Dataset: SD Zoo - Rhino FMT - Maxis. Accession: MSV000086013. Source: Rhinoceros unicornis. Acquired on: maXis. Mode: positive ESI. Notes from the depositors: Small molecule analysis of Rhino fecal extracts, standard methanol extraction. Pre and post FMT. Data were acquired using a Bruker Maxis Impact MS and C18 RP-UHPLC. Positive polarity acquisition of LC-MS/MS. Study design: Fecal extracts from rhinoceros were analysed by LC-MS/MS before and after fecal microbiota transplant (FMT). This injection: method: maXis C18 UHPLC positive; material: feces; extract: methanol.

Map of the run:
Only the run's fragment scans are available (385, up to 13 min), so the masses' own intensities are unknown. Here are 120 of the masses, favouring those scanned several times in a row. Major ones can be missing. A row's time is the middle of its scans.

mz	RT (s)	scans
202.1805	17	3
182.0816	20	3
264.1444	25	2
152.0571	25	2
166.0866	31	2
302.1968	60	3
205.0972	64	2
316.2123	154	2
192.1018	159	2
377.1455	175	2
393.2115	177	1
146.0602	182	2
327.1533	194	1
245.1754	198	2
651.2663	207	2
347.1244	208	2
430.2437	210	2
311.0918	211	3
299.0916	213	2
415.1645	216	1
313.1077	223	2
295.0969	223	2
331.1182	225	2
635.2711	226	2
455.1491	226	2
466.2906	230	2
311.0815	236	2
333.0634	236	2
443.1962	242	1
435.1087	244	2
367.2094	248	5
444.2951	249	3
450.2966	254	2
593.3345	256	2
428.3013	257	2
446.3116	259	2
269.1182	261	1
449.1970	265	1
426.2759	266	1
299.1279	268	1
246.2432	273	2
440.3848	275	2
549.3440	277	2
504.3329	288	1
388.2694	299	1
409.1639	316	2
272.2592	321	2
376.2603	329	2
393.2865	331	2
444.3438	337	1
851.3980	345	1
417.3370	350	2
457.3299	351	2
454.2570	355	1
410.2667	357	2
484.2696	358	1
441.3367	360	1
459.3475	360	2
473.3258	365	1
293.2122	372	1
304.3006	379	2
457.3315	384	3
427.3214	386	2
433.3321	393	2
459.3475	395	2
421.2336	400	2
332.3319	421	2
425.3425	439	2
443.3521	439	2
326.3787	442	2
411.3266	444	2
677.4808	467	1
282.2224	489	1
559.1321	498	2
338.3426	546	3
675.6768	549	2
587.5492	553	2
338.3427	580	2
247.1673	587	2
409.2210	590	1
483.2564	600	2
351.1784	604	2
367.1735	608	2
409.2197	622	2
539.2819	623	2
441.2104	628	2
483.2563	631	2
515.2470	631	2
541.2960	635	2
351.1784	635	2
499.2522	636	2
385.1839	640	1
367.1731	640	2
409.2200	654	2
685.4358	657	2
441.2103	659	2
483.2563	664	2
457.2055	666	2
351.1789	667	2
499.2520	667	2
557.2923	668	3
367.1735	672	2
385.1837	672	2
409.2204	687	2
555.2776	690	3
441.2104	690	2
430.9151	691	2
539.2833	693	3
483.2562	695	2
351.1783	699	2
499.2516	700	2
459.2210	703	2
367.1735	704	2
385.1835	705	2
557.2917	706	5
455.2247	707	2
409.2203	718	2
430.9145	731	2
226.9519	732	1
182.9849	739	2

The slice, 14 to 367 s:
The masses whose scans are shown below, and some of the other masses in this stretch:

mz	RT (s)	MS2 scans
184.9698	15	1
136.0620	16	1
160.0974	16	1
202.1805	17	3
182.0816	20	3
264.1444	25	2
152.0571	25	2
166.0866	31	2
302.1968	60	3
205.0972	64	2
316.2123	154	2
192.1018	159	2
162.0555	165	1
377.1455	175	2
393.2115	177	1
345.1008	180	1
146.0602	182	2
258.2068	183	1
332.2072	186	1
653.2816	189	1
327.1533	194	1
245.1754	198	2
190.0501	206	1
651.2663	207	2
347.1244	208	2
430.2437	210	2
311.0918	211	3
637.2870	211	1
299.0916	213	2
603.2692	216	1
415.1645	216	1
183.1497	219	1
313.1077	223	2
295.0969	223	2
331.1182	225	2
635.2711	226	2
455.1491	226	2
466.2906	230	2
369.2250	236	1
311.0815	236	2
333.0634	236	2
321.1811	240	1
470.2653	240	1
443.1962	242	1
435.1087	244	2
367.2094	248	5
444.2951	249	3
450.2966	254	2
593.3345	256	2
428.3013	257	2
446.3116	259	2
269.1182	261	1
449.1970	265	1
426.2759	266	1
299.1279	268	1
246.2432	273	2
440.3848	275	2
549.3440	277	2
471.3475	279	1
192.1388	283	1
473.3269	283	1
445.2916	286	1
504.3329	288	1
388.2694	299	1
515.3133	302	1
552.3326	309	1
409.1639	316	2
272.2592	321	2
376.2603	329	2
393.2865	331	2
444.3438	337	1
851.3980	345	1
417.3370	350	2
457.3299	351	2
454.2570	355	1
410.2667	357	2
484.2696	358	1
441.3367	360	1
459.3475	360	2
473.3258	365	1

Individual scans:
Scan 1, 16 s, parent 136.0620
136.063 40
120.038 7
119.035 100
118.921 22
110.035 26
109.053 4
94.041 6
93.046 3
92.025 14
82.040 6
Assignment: Best ion formula, uncertain: C5H6N5+. This spectrum alone may not be enough to confirm it. (p = 0.82).
Annotated peaks:
  82.040 = C3H4N3+ loss of C2H2N2
  92.025 = C4H2N3+ loss of CH4N2
  94.041 = C4H4N3+ loss of CH2N2
  119.035 = C5H3N4+ loss of NH3
  136.063 = C5H6N5+ (precursor)

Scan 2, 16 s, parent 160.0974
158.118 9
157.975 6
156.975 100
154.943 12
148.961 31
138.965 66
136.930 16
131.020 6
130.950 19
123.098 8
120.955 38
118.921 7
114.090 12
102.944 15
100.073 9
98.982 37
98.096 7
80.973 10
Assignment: Best ion formula, uncertain: C7H14NO3+. Much of the strong signal is not assigned to this ion.

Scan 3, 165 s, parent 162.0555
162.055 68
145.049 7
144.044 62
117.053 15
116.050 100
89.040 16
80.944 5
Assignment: C9H8NO2+; most likely C9H7NO2 as [M+H]+. No structure assigned. A better scan would help confirm this. (p = 0.85).
Possible structures for C9H7NO2 [M+H]+ (probability):
  0.18 2,4-Quinolinediol, Oc1cc(O)c2ccccc2n1
  0.05 2,8-Quinolinediol, O=c1ccc2cccc(O)c2[nH]1
  0.04 quinoline-2,6-diol, Oc1ccc2nc(O)ccc2c1
  0.03 7-hydroxy-1H-quinolin-2-one, O=c1ccc2ccc(O)cc2[nH]1
  0.70 other
Annotated peaks:
  89.040 = C7H5+ loss of C2H3NO2
  116.050 = C8H6N+ loss of CH2O2
  144.044 = C9H6NO+ loss of H2O
  162.055 = C9H8NO2+ (precursor)

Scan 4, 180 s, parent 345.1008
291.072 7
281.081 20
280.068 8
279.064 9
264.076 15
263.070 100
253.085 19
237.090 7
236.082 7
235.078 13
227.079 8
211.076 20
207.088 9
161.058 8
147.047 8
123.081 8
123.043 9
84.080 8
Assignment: By mass alone: 123.081 C8H11O+, 84.080 C5H10N+.

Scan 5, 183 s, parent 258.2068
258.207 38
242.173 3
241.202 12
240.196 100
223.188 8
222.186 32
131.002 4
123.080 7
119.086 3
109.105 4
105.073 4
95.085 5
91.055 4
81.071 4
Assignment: C14H28NO3+; most likely C14H27NO3 as [M+H]+. No structure assigned. A better scan would help confirm this. (p = 0.88).
Possible structures for C14H27NO3 [M+H]+ (probability):
  0.11 CC1NC(CCCCCCCC(=O)O)CCC1O
  0.89 other
Annotated peaks:
  91.055 = C7H7+
  95.085 = C7H11+ loss of C7H17NO3
  123.080 = C8H11O+
  222.186 = C14H24NO+ loss of 2 H2O
  240.196 = C14H26NO2+ loss of H2O
  258.207 = C14H28NO3+ (precursor)

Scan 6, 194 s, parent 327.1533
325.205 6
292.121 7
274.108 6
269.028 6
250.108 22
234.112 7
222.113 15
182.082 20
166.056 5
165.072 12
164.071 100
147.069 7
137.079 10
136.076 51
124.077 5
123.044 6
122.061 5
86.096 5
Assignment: By mass alone: 136.076 C8H10NO+, 124.077 C7H10NO+, 86.096 C5H12N+. Commonly read as 136.076 (tyrosine immonium), though other structures fit.

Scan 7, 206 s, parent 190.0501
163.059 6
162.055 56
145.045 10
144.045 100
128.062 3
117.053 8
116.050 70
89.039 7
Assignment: [M+H]+ of C10H7NO3; a weak lead is Kynurenic acid, O=C(O)c1cc(=O)c2ccccc2[nH]1 or something close to it. (p = 0.52).
Possible structures for C10H7NO3 [M+H]+ (probability):
  0.38 Kynurenic acid, O=C(O)c1cc(=O)c2ccccc2[nH]1
  0.05 8-hydroxy-2-quinolinecarboxylic acid, O=C(O)c1ccc2cccc(O)c2n1
  0.57 other
Annotated peaks:
  89.039 = C7H5+ loss of C3H3NO3
  116.050 = C8H6N+ loss of C2H2O3
  144.045 = C9H6NO+ loss of CH2O2
  162.055 = C9H8NO2+ loss of CO

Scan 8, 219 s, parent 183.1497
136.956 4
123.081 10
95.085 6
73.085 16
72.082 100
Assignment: C10H19N2O+; most likely C10H18N2O as [M+H]+. No structure assigned. (p = 0.90).
Annotated peaks:
  72.082 = C4H10N+ loss of C6H9NO
  95.085 = C7H11+ loss of C3H8N2O
  123.081 = C8H11O+ loss of C2H8N2

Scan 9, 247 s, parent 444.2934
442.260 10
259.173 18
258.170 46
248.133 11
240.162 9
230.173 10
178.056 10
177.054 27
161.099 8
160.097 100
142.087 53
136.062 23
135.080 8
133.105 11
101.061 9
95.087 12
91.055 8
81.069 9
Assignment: By mass alone: 160.097 C7H14NO3+, 142.087 C7H12NO2+, 136.062 C5H6N5+, 91.055 C7H7+, 81.069 C6H9+. Commonly read as 136.062 (protonated adenine), though other structures fit.

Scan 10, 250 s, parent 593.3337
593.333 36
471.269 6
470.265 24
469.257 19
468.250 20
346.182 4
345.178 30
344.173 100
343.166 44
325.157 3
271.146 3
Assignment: C33H45N4O6+; most likely C33H44N4O6 as [M+H]+. No structure assigned. (p = 0.86). Class: Tetrapyrroles and derivatives.
Possible structures for C33H44N4O6 [M+H]+ (probability):
  0.12 CCC1=C(C)C(=O)NC1CC1=NC(=Cc2[nH]c(CC3NC(=O)C(CC)C3C)c(C)c2CCC(=O)O)C(CCC(=O)O)=C1C (in silico)
  0.04 CCC=C(C)C(Cc1[nH]c(C=C2N=C(CC3NC(=O)C(C)=C3CC)C(C)=C2CCC(=O)O)c(CCC(=O)O)c1C)NC=O
  0.84 other
Annotated peaks:
  343.166 = C19H23N2O4+
  344.173 = C19H24N2O4+•
  468.250 = C26H34N3O5+ loss of C7H11NO
  470.265 = C26H36N3O5+ loss of C7H9NO
  593.333 = C33H45N4O6+ (precursor)

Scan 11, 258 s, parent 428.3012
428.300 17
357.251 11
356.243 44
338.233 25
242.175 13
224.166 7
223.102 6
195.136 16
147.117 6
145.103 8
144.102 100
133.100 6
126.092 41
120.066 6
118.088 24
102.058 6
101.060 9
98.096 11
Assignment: Best ion formula, uncertain: C23H42NO6+. (p = 0.70).
Annotated peaks:
  98.096 = C6H12N+
  101.060 = C5H9O2+
  118.088 = C5H12NO2+
  120.066 = C4H10NO3+
  126.092 = C7H12NO+
  144.102 = C7H14NO2+
  147.117 = C11H15+
  224.166 = C13H22NO2+
  338.233 = C19H32NO4+ loss of C4H10O2
  356.243 = C19H34NO5+ loss of C4H8O
  428.300 = C23H42NO6+ (precursor)

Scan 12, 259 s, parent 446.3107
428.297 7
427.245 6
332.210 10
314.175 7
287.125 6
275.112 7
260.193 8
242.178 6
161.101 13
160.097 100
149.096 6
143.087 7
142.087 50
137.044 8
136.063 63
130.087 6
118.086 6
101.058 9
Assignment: By mass alone: 160.097 C7H14NO3+, 143.087 C11H11+, 142.087 C7H12NO2+, 136.063 C5H6N5+, 130.087 C6H12NO2+. Commonly read as 136.063 (protonated adenine), though other structures fit.

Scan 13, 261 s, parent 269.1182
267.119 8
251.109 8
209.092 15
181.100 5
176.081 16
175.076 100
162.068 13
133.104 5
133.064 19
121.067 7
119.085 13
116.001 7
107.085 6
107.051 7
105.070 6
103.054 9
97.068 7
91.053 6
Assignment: Best ion formula, uncertain: C17H17O3+. A better scan would help confirm this. (p = 0.69).
Annotated peaks:
  103.054 = C8H7+ loss of C9H10O3
  105.070 = C8H9+ loss of C9H8O3
  162.068 = C10H10O2+•
  175.076 = C11H11O2+ loss of C6H6O

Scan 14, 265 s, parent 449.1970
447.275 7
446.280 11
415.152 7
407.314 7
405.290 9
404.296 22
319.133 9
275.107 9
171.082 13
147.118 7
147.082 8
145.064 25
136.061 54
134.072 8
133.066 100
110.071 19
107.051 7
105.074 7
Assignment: The ion is C27H29O6+. A better scan would help confirm this.

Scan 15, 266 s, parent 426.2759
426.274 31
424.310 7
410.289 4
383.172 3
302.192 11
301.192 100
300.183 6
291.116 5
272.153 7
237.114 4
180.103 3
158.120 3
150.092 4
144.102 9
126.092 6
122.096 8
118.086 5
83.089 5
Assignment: By mass alone: 126.092 C7H12NO+, 118.086 C5H12NO2+. Tentative formulas, best first: C25H36N3O3+ 0.34.

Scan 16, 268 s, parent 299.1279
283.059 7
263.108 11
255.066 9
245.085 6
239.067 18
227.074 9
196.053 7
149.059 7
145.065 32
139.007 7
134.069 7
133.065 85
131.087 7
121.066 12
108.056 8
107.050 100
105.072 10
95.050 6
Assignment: Likely Enterolactone, O=C1OCC(Cc2cccc(O)c2)C1Cc1cccc(O)c1 (C18H18O4, [M+H]+). (p = 0.86).
Possible structures for C18H18O4 [M+H]+ (probability):
  0.86 Enterolactone, O=C1OCC(Cc2cccc(O)c2)C1Cc1cccc(O)c1
  0.14 other
Annotated peaks:
  95.050 = C6H7O+ from *c1cccc(O)c1
  107.050 = C7H7O+ from *Cc1cccc(O)c1
  121.066 = C8H9O+ loss of C10H10O3
  133.065 = C9H9O+ loss of C9H10O3
  145.065 = C10H9O+ loss of C8H10O3
  255.066 = C15H11O4+ loss of C3H8
  263.108 = C18H15O2+ loss of 2 H2O

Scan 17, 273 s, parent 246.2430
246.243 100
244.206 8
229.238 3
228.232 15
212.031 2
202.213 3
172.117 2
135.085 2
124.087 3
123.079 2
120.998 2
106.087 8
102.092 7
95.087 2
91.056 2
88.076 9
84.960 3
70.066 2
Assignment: The ion is C14H32NO2+. A better scan would help confirm this.

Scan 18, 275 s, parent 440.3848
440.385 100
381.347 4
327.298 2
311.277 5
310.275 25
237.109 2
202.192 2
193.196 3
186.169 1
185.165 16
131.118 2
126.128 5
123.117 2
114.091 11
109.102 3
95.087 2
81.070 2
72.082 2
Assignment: Best ion formula, uncertain: C25H50N3O3+. (p = 0.54).
Annotated peaks:
  81.070 = C6H9+
  95.087 = C7H11+
  109.102 = C8H13+
  114.091 = C6H12NO+
  123.117 = C9H15+
  126.128 = C8H16N+
  131.118 = C6H15N2O+
  185.165 = C10H21N2O+
  193.196 = C14H25+
  202.192 = C10H24N3O+
  310.275 = C19H36NO2+ loss of C6H14N2O
  440.385 = C25H50N3O3+ (precursor)

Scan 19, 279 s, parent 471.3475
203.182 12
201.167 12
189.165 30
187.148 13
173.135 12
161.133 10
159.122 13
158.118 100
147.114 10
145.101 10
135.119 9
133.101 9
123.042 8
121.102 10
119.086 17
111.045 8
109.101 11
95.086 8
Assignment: The ion is C30H47O4+. A better scan would help confirm this. Much of the strong signal is not assigned to this ion.

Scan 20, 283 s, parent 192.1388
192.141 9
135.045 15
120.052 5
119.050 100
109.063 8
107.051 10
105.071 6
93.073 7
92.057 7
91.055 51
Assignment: The ion is C12H18NO+. A better scan would help confirm this. (p = 0.98).
Annotated peaks:
  91.055 = C7H7+ loss of C5H11NO
  105.071 = C8H9+ loss of C4H9NO
  119.050 = C8H7O+ loss of C4H11N

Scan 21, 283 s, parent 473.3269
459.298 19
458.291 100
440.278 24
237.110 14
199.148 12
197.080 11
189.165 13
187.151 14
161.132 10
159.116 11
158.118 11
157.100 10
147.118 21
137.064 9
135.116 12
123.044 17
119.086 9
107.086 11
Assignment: Best ion formula, uncertain: C29H45O5+. A better scan would help confirm this. Much of the strong signal is not assigned to this ion.

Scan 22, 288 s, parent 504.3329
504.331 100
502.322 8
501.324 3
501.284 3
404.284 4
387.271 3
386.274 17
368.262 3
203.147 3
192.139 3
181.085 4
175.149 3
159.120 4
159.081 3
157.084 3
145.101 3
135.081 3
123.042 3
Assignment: By mass alone: 145.101 C11H13+, 135.081 C9H11O+.

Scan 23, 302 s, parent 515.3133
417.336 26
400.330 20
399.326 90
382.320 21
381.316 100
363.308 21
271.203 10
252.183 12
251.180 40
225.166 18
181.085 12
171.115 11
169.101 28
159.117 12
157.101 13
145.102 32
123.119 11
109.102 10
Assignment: Best ion formula, uncertain: C27H48O7P+.

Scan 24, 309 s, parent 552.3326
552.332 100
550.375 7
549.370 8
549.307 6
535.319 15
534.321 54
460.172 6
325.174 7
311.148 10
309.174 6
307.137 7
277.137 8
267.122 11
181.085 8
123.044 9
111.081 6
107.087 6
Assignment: Best ion formula, uncertain: C33H46NO6+. A better scan would help confirm this.

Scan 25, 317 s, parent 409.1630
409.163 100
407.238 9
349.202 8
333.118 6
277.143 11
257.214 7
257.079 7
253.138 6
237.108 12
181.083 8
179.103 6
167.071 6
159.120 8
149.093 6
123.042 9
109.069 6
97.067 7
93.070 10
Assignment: Best ion formula, uncertain: C22H26NaO6+.

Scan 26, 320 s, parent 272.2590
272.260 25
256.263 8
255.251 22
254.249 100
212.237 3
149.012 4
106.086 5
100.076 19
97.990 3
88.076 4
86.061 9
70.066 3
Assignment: The ion is C16H34NO2+. A better scan would help confirm this. (p = 0.98).
Annotated peaks:
  86.061 = C4H8NO+ loss of C12H26O
  88.076 = C4H10NO+ loss of C12H24O
  100.076 = C5H10NO+ loss of C11H24O
  106.086 = C4H12NO2+ loss of C12H22
  254.249 = C16H32NO+ loss of H2O
  272.260 = C16H34NO2+ (precursor)

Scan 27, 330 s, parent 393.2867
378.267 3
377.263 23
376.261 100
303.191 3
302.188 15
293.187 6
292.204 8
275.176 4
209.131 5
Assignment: Tentatively CC(C)(C)C(=O)Nc1cc(NC(=O)C(C)(C)C)cc(NC(=O)C(C)(C)C)c1 (C21H33N3O3, [M+NH4]+). (p = 0.67).
Possible structures for C21H33N3O3 [M+NH4]+ (probability):
  0.67 CC(C)(C)C(=O)Nc1cc(NC(=O)C(C)(C)C)cc(NC(=O)C(C)(C)C)c1
  0.05 N-[3,5-bis(2-methylbutanoylamino)phenyl]-2-methylbutanamide, CCC(C)C(=O)Nc1cc(NC(=O)C(C)CC)cc(NC(=O)C(C)CC)c1
  0.28 other
Annotated peaks:
  275.176 = C16H23N2O2+ loss of C5H14N2O
  292.204 = C16H26N3O2+ loss of C5H11NO
  293.187 = C16H25N2O3+ loss of C5H12N2
  302.188 = C19H26O3+•
  376.261 = C21H34N3O3+ loss of NH3

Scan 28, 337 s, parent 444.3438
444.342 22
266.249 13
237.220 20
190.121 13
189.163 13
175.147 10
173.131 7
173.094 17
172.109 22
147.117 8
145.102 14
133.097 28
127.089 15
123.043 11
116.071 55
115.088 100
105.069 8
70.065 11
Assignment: Tentative formulas, best first: C23H46N3O5+ 0.90. If right, neutral C23H45N3O5, [M+H]+. Under C23H46N3O5+: fragment formulas: 266.249 C17H32NO+, 173.094 C7H13N2O3+, 172.109 C7H14N3O2+, 147.117 C11H15+, 145.102 C11H13+, 133.097 C5H13N2O2+, 116.071 C5H10NO2+, 115.088 C5H11N2O+, 70.065 C4H8N+.

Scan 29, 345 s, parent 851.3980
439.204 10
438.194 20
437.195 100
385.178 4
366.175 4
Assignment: Best ion formula, uncertain: C48H60NaO12+. (p = 0.79).
Annotated peaks:
  437.195 = C24H30NaO6+
  439.204 = C31H28NaO+

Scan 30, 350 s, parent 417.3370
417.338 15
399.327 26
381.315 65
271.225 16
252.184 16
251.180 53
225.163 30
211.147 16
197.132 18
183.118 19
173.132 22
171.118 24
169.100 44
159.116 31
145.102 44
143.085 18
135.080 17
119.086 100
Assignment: The ion is C27H45O3+. A better scan would help confirm this.

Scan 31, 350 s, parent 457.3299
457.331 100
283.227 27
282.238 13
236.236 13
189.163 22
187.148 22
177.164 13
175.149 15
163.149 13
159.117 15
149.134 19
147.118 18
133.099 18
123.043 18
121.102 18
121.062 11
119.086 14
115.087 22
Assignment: The ion is C29H45O4+. A better scan would help confirm this.

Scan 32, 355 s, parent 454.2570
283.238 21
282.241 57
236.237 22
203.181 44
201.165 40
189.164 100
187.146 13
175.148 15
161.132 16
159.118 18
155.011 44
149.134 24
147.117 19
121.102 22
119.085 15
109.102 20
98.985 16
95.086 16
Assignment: C20H41NO8P+; most likely C20H40NO8P as [M+H]+. No structure assigned. (p = 0.80).
Annotated peaks:
  95.086 = C7H11+
  98.985 = H4O4P+
  109.102 = C8H13+
  119.085 = C9H11+
  121.102 = C9H13+
  147.117 = C11H15+
  149.134 = C11H17+
  155.011 = C3H8O5P+
  159.118 = C12H15+
  175.148 = C13H19+
  189.164 = C14H21+
  201.165 = C15H21+
  203.181 = C15H23+
  236.237 = C16H30N+

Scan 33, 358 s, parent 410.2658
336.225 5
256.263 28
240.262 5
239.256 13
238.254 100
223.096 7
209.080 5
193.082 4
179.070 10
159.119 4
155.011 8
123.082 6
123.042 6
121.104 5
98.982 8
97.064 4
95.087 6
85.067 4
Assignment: C19H41NO6P+; most likely C19H40NO6P as [M+H]+. No structure assigned. A better scan would help confirm this. (p = 0.72).
Annotated peaks:
  123.082 = C8H11O+
  155.011 = C3H8O5P+
  179.070 = C10H11O3+
  238.254 = C16H32N+ loss of C3H9O6P

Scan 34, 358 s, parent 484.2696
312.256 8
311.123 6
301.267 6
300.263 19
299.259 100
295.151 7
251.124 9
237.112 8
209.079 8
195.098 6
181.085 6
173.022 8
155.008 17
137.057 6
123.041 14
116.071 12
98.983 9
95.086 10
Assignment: Tentatively the lipid LPS 15:0 (C21H42NO9P, [M+H]+). A better scan would help confirm this. (p = 0.57).
Annotated peaks:
  95.086 = C7H11+
  116.071 = C5H10NO2+
  173.022 = C3H10O6P+
  299.259 = C18H35O3+ loss of C3H8NO6P
  312.256 = C18H34NO3+ loss of C3H9O6P

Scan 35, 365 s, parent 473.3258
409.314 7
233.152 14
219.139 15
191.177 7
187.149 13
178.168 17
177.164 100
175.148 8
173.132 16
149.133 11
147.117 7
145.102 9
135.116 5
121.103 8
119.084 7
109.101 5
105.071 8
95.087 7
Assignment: Best ion formula, uncertain: C29H45O5+. (p = 0.59).
Annotated peaks:
  95.087 = C7H11+
  105.071 = C8H9+
  145.102 = C11H13+
  147.117 = C11H15+
  149.133 = C11H17+
  173.132 = C13H17+
  175.148 = C13H19+
  177.164 = C13H21+
  187.149 = C14H19+
  219.139 = C14H19O2+

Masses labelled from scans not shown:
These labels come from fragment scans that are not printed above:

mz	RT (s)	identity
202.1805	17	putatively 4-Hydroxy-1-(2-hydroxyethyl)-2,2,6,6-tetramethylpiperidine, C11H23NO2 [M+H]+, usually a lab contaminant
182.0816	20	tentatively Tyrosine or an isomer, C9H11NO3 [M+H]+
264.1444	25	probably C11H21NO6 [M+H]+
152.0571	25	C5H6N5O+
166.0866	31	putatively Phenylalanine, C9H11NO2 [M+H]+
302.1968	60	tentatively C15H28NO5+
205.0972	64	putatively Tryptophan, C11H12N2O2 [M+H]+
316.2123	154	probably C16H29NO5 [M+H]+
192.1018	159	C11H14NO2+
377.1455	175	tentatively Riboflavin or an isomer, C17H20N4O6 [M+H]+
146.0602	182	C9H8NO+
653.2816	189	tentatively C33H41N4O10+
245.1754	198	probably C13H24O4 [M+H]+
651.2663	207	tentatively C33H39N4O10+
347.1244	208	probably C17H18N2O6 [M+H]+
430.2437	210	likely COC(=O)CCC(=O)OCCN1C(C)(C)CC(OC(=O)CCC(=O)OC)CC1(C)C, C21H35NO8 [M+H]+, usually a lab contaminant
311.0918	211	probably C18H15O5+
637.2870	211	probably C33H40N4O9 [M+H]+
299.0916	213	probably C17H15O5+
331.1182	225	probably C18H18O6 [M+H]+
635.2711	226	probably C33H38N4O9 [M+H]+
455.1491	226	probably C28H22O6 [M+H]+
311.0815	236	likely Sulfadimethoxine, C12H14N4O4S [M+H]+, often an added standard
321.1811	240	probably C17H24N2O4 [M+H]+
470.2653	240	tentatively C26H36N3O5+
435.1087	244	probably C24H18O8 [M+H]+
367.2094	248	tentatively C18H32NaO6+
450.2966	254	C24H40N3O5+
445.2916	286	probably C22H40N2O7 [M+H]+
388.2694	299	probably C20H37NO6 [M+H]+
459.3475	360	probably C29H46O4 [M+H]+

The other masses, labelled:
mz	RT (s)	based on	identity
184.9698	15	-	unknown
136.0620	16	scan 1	tentatively C5H6N5+
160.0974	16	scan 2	tentatively C7H14NO3+ (the spectrum may be mixed)
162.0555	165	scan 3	probably C9H7NO2 [M+H]+
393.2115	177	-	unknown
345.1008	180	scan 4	unknown
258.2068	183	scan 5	probably C14H27NO3 [M+H]+
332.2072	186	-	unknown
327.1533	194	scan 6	unknown
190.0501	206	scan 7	tentatively Kynurenic acid or an isomer, C10H7NO3 [M+H]+
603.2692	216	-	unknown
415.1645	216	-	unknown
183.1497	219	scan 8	probably C10H18N2O [M+H]+
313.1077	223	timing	probably [M+H-H2O]+ of the molecule that gives 331.1182 (C18H18O6)
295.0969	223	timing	probably [M+H-2H2O]+ of the molecule that gives 331.1182 (C18H18O6)
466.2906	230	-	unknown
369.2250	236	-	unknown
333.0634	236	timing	probably [M+Na]+ of the molecule that gives 311.0815 (likely Sulfadimethoxine), often an added standard
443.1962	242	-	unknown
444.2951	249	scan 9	unknown
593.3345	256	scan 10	probably C33H44N4O6 [M+H]+
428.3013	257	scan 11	tentatively C23H42NO6+
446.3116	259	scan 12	unknown
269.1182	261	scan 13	tentatively C17H17O3+
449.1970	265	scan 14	probably C27H29O6+
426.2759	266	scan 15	unknown
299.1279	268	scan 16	likely Enterolactone, C18H18O4 [M+H]+
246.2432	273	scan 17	probably C14H32NO2+
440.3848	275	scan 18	tentatively C25H50N3O3+
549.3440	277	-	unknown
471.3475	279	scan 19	probably C30H47O4+ (the spectrum may be mixed)
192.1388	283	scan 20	probably C12H18NO+
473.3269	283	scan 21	tentatively C29H45O5+ (the spectrum may be mixed)
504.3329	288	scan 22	unknown
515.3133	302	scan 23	tentatively C27H48O7P+
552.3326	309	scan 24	tentatively C33H46NO6+
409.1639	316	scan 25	tentatively C22H26NaO6+
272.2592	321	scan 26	probably C16H34NO2+
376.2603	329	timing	probably [M+H]+ of the molecule that gives 393.2865 (C21H33N3O3), usually a lab contaminant
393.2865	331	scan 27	tentatively CC(C)(C)C(=O)Nc1cc(NC(=O)C(C)(C)C)cc(NC(=O)C(C)(C)C)c1, C21H33N3O3 [M+NH4]+, usually a lab contaminant
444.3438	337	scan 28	unknown
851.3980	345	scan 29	tentatively C48H60NaO12+
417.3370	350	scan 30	probably C27H45O3+
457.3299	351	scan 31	probably C29H45O4+
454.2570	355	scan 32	probably C20H40NO8P [M+H]+
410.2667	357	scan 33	probably C19H40NO6P [M+H]+
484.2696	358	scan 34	tentatively LPS 15:0, C21H42NO9P [M+H]+
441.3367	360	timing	probably [M+H-H2O]+ of the molecule that gives 459.3475 (C29H46O4)
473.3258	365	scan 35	tentatively C29H45O5+

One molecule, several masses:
- At 225 s, 3 masses probably come from one molecule, C18H18O6: 331.1182 [M+H]+, 313.1077 [M+H-H2O]+ and 295.0969 [M+H-2H2O]+.
- At 236 s, 2 masses probably come from one molecule, likely Sulfadimethoxine (C12H14N4O4S), often an added standard: 311.0815 [M+H]+ and 333.0634 [M+Na]+.
- At 331 s, 2 masses probably come from one molecule, tentatively CC(C)(C)C(=O)Nc1cc(NC(=O)C(C)(C)C)cc(NC(=O)C(C)(C)C)c1 (C21H33N3O3), usually a lab contaminant: 393.2865 [M+NH4]+ and 376.2603 [M+H]+.
- At 360 s, 2 masses probably come from one molecule, C29H46O4: 459.3475 [M+H]+ and 441.3367 [M+H-H2O]+.